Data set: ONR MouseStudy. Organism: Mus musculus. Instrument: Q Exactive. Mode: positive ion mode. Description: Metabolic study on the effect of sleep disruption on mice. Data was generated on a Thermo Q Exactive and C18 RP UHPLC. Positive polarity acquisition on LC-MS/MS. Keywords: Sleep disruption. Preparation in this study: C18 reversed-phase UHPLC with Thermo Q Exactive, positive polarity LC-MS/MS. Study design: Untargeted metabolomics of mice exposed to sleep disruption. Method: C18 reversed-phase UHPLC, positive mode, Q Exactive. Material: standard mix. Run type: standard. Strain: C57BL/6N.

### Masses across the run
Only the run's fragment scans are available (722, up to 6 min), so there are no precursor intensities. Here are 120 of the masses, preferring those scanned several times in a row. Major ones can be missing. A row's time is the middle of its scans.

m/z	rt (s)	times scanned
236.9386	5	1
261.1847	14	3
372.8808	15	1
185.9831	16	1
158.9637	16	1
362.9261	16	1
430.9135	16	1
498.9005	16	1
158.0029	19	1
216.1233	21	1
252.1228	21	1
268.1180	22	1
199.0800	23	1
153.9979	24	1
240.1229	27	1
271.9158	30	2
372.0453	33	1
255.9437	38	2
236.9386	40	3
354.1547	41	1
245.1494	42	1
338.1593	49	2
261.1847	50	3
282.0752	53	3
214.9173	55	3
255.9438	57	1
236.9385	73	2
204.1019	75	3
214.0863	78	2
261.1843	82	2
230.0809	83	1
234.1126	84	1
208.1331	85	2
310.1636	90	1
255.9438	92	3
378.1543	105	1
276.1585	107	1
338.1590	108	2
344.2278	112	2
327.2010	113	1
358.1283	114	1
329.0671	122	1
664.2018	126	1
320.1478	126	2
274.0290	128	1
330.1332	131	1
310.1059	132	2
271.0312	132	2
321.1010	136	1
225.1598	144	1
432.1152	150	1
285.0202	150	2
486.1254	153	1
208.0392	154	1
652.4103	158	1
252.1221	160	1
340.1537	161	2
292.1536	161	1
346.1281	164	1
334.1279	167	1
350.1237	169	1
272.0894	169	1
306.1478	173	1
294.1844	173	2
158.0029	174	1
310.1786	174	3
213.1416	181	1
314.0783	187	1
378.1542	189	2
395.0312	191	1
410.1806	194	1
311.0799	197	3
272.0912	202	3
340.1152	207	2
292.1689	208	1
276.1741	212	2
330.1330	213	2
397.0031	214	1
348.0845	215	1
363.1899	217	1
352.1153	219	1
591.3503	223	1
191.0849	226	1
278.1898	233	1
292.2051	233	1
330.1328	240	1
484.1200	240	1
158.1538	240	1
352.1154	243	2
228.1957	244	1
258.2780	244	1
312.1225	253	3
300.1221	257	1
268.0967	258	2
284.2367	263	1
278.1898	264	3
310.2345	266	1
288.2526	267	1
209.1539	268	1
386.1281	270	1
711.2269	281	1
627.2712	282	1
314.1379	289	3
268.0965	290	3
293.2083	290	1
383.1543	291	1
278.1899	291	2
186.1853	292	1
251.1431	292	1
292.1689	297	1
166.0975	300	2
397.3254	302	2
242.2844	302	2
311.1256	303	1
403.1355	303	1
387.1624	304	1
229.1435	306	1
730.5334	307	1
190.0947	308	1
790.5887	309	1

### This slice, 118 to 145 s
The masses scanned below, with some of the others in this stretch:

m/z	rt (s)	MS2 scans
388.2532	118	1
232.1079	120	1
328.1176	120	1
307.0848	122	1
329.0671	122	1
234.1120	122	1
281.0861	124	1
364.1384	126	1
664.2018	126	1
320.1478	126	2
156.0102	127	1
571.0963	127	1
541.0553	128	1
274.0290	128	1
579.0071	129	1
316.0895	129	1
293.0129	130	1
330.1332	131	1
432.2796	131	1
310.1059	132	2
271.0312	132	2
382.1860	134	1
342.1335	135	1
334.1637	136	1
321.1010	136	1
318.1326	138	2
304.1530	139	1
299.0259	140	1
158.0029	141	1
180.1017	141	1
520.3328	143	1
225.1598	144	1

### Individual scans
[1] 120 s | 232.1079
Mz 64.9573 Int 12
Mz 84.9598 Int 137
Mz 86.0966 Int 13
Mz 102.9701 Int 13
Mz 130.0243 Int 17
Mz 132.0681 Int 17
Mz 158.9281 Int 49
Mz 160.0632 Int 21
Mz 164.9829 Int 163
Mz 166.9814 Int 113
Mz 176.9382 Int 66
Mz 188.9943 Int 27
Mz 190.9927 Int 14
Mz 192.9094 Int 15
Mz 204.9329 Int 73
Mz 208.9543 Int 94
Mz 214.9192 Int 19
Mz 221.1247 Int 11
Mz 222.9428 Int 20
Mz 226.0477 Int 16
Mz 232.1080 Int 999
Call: Likely inorganic or metal-containing ion. This scan alone may not settle the call. Confidence 0.78.

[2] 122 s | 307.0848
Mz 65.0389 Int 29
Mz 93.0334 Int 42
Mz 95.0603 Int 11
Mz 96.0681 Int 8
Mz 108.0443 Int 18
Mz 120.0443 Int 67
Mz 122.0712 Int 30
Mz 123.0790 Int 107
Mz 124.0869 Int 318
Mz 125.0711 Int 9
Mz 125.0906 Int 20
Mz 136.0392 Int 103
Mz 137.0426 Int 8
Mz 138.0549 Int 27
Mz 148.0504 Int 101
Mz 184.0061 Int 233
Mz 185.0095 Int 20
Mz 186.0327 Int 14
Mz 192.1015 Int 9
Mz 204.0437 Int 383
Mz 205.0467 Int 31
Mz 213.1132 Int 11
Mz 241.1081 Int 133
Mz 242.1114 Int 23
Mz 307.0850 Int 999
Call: [M+H]+ of C13H14N4O3S, probably Cc1cc(C)nc(NS(=O)(=O)c2ccc(NC=O)cc2)n1. Confidence 0.73.
Chance of each structure for C13H14N4O3S [M+H]+: Cc1cc(C)nc(NS(=O)(=O)c2ccc(NC=O)cc2)n1 73%; something else 27%
Annotated peaks: 307.0850 = C13H15N4O3S+ precursor; 241.1081 = C13H13N4O+ (H2O2S lost); 204.0437 = C6H10N3O3S+; 184.0061 = C7H6NO3S+ (*S(=O)(=O)c1ccc(NC=O)cc1); 148.0504 = C7H6N3O+; 138.0549 = C7H8NO2+; 136.0392 = C7H6NO2+; 124.0869 = C6H10N3+ (*Nc1nc(C)cc(C)n1); 123.0790 = C6H9N3+•; 122.0712 = C6H8N3+ (*Nc1nc(C)cc(C)n1); 120.0443 = C7H6NO+ (*c1ccc(NC=O)cc1); 108.0443 = C6H6NO+; 93.0334 = C6H5O+; 65.0389 = C5H5+

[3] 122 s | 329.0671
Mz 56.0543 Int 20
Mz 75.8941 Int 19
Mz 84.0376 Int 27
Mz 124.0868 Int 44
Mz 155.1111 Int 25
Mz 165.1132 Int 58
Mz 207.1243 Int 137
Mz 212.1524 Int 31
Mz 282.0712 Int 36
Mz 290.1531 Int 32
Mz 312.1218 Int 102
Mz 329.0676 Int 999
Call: Elutes with scan 2, and together they fit one molecule, C13H14N4O3S, as [M+H]+ there and [M+Na]+ here. The ion is then C13H14N4NaO3S+.

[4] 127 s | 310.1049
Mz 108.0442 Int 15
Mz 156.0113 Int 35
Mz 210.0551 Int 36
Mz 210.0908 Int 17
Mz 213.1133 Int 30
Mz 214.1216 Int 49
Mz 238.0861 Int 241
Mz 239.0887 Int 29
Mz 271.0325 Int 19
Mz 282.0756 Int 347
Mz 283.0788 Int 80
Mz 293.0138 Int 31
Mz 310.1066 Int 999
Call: Best ion formula, uncertain: C18H16NO4+. This scan alone may not settle the call. Confidence 0.53.
Annotated peaks: 310.1066 = C18H16NO4+ precursor; 282.0756 = C16H12NO4+ (C2H4 lost); 238.0861 = C15H12NO2+ (C3H4O2 lost); 210.0908 = C14H12NO+; 210.0551 = C13H8NO2+; 108.0442 = C6H6NO+

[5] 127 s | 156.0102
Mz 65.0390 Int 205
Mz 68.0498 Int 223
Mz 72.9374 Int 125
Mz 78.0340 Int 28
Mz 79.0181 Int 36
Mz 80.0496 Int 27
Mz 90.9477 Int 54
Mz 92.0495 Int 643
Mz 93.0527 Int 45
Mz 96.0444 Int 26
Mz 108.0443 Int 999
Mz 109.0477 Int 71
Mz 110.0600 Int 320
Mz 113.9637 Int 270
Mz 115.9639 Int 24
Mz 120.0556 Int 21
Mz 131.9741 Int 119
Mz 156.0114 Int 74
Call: C6H6NO2S+; most likely C6H5NO2S as [M+H]+. No structure assigned. Confidence 0.84.
Annotated peaks: 156.0114 = C6H6NO2S+ precursor; 113.9637 = C3NO2S+ (C3H6 lost); 108.0443 = C6H6NO+ (OS lost); 92.0495 = C6H6N+ (O2S lost); 68.0498 = C4H6N+ (C2O2S lost); 65.0390 = C5H5+ (CHNO2S lost)

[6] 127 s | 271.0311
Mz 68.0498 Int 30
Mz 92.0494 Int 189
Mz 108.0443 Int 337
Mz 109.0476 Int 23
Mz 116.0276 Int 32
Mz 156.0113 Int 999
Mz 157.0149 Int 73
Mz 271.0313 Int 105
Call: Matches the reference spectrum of sulfamethizole. Formula C9H10N4O2S2, ion [M+H]+, structure Cc1nnc(NS(=O)(=O)c2ccc(N)cc2)s1.
Annotated peaks: 271.0313 = C9H11N4O2S2+ precursor; 156.0113 = C6H6NO2S+ (*S(=O)(=O)c1ccc(N)cc1); 116.0276 = C3H6N3S+; 108.0443 = C6H6NO+; 92.0494 = C6H6N+ (*c1ccc(N)cc1)

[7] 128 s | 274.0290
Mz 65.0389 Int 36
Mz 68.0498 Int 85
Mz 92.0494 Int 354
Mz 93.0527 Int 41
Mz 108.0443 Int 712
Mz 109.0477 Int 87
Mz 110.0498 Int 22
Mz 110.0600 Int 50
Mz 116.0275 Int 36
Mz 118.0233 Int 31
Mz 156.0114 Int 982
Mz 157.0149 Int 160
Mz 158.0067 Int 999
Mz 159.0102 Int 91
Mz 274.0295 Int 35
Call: Formula candidates: C12H8N3O3S+, score 0.26. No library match.

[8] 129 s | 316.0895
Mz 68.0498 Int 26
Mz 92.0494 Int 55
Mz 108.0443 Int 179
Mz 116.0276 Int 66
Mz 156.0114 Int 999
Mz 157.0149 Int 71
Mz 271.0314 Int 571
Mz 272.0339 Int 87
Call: Losses from the precursor: C2H7N to 271.0314. Formula candidates: C13H13F3N3O3+, score 0.22. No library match.

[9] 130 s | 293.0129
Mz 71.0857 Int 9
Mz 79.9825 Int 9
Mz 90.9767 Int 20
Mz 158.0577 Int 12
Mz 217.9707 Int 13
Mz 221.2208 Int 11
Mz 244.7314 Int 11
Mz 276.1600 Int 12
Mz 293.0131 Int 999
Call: Elutes with scan 6, and the two masses fit one molecule, C9H10N4O2S2, as [M+H]+ there and [M+Na]+ here. The ion is then C9H10N4NaO2S2+.

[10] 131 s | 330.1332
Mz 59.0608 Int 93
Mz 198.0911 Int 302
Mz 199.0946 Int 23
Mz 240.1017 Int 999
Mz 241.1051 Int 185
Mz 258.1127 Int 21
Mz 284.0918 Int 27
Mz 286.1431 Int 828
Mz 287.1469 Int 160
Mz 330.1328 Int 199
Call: C18H20NO5+; most likely C18H19NO5 as [M+H]+. No structure assigned. Confidence 0.73.
Annotated peaks: 330.1328 = C18H20NO5+ precursor; 286.1431 = C17H20NO3+ (CO2 lost); 240.1017 = C15H14NO2+ (C3H6O3 lost); 198.0911 = C13H12NO+

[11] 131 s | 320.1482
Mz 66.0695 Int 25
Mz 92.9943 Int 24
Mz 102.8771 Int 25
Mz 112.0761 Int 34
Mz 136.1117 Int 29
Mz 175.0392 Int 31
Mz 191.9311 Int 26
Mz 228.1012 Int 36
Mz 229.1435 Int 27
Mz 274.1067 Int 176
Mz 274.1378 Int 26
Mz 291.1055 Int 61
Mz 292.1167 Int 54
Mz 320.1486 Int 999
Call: C17H22NO5+; most likely C17H21NO5 as [M+H]+. No structure assigned. This scan alone may not settle the call. Confidence 0.85.
Annotated peaks: 320.1486 = C17H22NO5+ precursor; 292.1167 = C15H18NO5+ (C2H4 lost); 274.1067 = C15H16NO4+ (C2H6O lost); 228.1012 = C14H14NO2+ (C3H8O3 lost); 175.0392 = C10H7O3+; 136.1117 = C9H14N+; 112.0761 = C6H10NO+

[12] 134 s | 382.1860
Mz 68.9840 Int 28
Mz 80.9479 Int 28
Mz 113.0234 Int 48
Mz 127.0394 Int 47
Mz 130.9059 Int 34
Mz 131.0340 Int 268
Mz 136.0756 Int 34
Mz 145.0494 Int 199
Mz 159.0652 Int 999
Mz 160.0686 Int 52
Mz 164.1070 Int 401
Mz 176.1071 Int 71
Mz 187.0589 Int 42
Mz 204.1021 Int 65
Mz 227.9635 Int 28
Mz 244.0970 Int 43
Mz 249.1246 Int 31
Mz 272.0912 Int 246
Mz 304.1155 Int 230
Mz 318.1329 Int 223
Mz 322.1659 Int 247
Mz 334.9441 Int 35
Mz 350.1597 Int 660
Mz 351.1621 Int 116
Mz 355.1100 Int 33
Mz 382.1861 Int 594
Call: Composition C19H28NO7+; not identified further. This scan alone may not settle the call. Confidence 0.90.
Annotated peaks: 382.1861 = C19H28NO7+ precursor; 350.1597 = C18H24NO6+ (CH4O lost); 322.1659 = C17H24NO5+ (C2H4O2 lost); 318.1329 = C17H20NO5+; 204.1021 = C12H14NO2+; 187.0589 = C8H11O5+; 176.1071 = C11H14NO+; 164.1070 = C10H14NO+; 159.0652 = C7H11O4+; 145.0494 = C6H9O4+; 131.0340 = C5H7O4+; 127.0394 = C6H7O3+; 113.0234 = C5H5O3+

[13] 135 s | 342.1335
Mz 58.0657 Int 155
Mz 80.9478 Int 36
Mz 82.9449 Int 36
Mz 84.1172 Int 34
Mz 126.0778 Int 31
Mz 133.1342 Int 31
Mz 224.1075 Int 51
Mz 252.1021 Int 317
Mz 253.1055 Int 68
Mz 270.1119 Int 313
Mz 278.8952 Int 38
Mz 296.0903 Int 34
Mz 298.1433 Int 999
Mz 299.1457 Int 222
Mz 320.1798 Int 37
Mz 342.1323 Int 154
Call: Losses from the precursor: CO2 to 298.1433. Formula candidates: C19H20NO5+, score 0.89. If right, neutral C19H19NO5, [M+H]+. Assuming C19H20NO5+: peaks explained: 298.1433 C18H20NO3+, 270.1119 C16H16NO3+, 252.1021 C16H14NO2+, 224.1075 C15H14NO+, 58.0657 C3H8N+. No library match.

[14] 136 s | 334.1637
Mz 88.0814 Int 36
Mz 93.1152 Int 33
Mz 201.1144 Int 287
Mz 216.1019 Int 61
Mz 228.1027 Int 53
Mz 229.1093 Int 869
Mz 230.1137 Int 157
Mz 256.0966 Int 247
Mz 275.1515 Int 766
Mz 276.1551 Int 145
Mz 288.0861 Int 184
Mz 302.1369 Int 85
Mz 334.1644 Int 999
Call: Best ion formula, uncertain: C18H24NO5+. Confidence 0.70.
Annotated peaks: 334.1644 = C18H24NO5+ precursor; 302.1369 = C17H20NO4+ (CH4O lost); 275.1515 = C16H21NO3+•; 256.0966 = C15H14NO3+; 229.1093 = C14H15NO2+•; 228.1027 = C14H14NO2+; 216.1019 = C13H14NO2+; 201.1144 = C13H15NO+•

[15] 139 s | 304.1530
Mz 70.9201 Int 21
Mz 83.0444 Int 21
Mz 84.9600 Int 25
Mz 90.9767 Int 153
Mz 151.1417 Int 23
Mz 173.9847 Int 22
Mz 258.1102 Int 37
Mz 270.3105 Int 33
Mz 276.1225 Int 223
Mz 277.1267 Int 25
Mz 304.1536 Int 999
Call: Best ion formula, uncertain: C17H22NO4+. This scan alone may not settle the call.

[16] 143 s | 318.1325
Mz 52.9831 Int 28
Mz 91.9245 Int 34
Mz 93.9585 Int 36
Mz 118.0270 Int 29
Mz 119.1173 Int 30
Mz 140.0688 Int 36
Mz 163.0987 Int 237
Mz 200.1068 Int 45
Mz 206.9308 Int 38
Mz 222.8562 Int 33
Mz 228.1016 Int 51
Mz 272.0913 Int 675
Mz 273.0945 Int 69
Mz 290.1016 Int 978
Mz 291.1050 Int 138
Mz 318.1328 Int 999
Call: C17H20NO5+; most likely C17H19NO5 as [M+H]+. No structure assigned. Confidence 0.87.
Annotated peaks: 318.1328 = C17H20NO5+ precursor; 290.1016 = C15H16NO5+ (C2H4 lost); 272.0913 = C15H14NO4+ (C2H6O lost); 228.1016 = C14H14NO2+ (C3H6O3 lost); 200.1068 = C13H14NO+; 163.0987 = C10H13NO+•

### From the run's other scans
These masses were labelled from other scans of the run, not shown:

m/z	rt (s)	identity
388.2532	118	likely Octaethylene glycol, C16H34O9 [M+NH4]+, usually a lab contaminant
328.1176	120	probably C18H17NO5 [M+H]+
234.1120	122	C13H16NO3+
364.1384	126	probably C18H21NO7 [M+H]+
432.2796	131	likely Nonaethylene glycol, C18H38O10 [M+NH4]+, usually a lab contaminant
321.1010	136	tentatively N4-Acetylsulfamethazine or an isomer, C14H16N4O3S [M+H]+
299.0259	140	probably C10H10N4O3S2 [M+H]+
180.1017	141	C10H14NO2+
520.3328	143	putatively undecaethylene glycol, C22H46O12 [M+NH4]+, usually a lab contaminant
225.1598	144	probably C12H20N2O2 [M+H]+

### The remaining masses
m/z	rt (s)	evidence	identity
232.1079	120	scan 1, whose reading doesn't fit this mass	unknown
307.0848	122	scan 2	likely Cc1cc(C)nc(NS(=O)(=O)c2ccc(NC=O)cc2)n1, C13H14N4O3S [M+H]+
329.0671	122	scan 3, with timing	probably [M+Na]+ of the molecule that gives 307.0848 (likely Cc1cc(C)nc(NS(=O)(=O)c2ccc(NC=O)cc2)n1)
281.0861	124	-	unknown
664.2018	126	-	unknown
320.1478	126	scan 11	probably C17H21NO5 [M+H]+
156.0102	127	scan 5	probably C6H5NO2S [M+H]+
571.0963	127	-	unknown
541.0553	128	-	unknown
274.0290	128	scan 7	unknown
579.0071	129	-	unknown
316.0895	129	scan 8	unknown
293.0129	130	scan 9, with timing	probably [M+Na]+ of the molecule that gives 271.0312 (putatively sulfamethizole), often an added standard
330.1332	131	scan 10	probably C18H19NO5 [M+H]+
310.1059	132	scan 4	tentatively C18H16NO4+
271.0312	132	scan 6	putatively sulfamethizole, C9H10N4O2S2 [M+H]+, often an added standard
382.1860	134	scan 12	probably C19H28NO7+
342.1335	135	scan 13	unknown
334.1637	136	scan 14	tentatively C18H24NO5+
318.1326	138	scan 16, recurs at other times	probably C17H19NO5 [M+H]+ (perhaps background, or a peak's tail)
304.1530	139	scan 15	tentatively C17H22NO4+
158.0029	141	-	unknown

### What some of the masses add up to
- At 122 s, 2 masses probably come from one molecule, likely Cc1cc(C)nc(NS(=O)(=O)c2ccc(NC=O)cc2)n1 (C13H14N4O3S): 307.0848 [M+H]+ and 329.0671 [M+Na]+.
- At 132 s, 2 masses probably come from one molecule, putatively sulfamethizole (C9H10N4O2S2), often an added standard: 271.0312 [M+H]+ and 293.0129 [M+Na]+.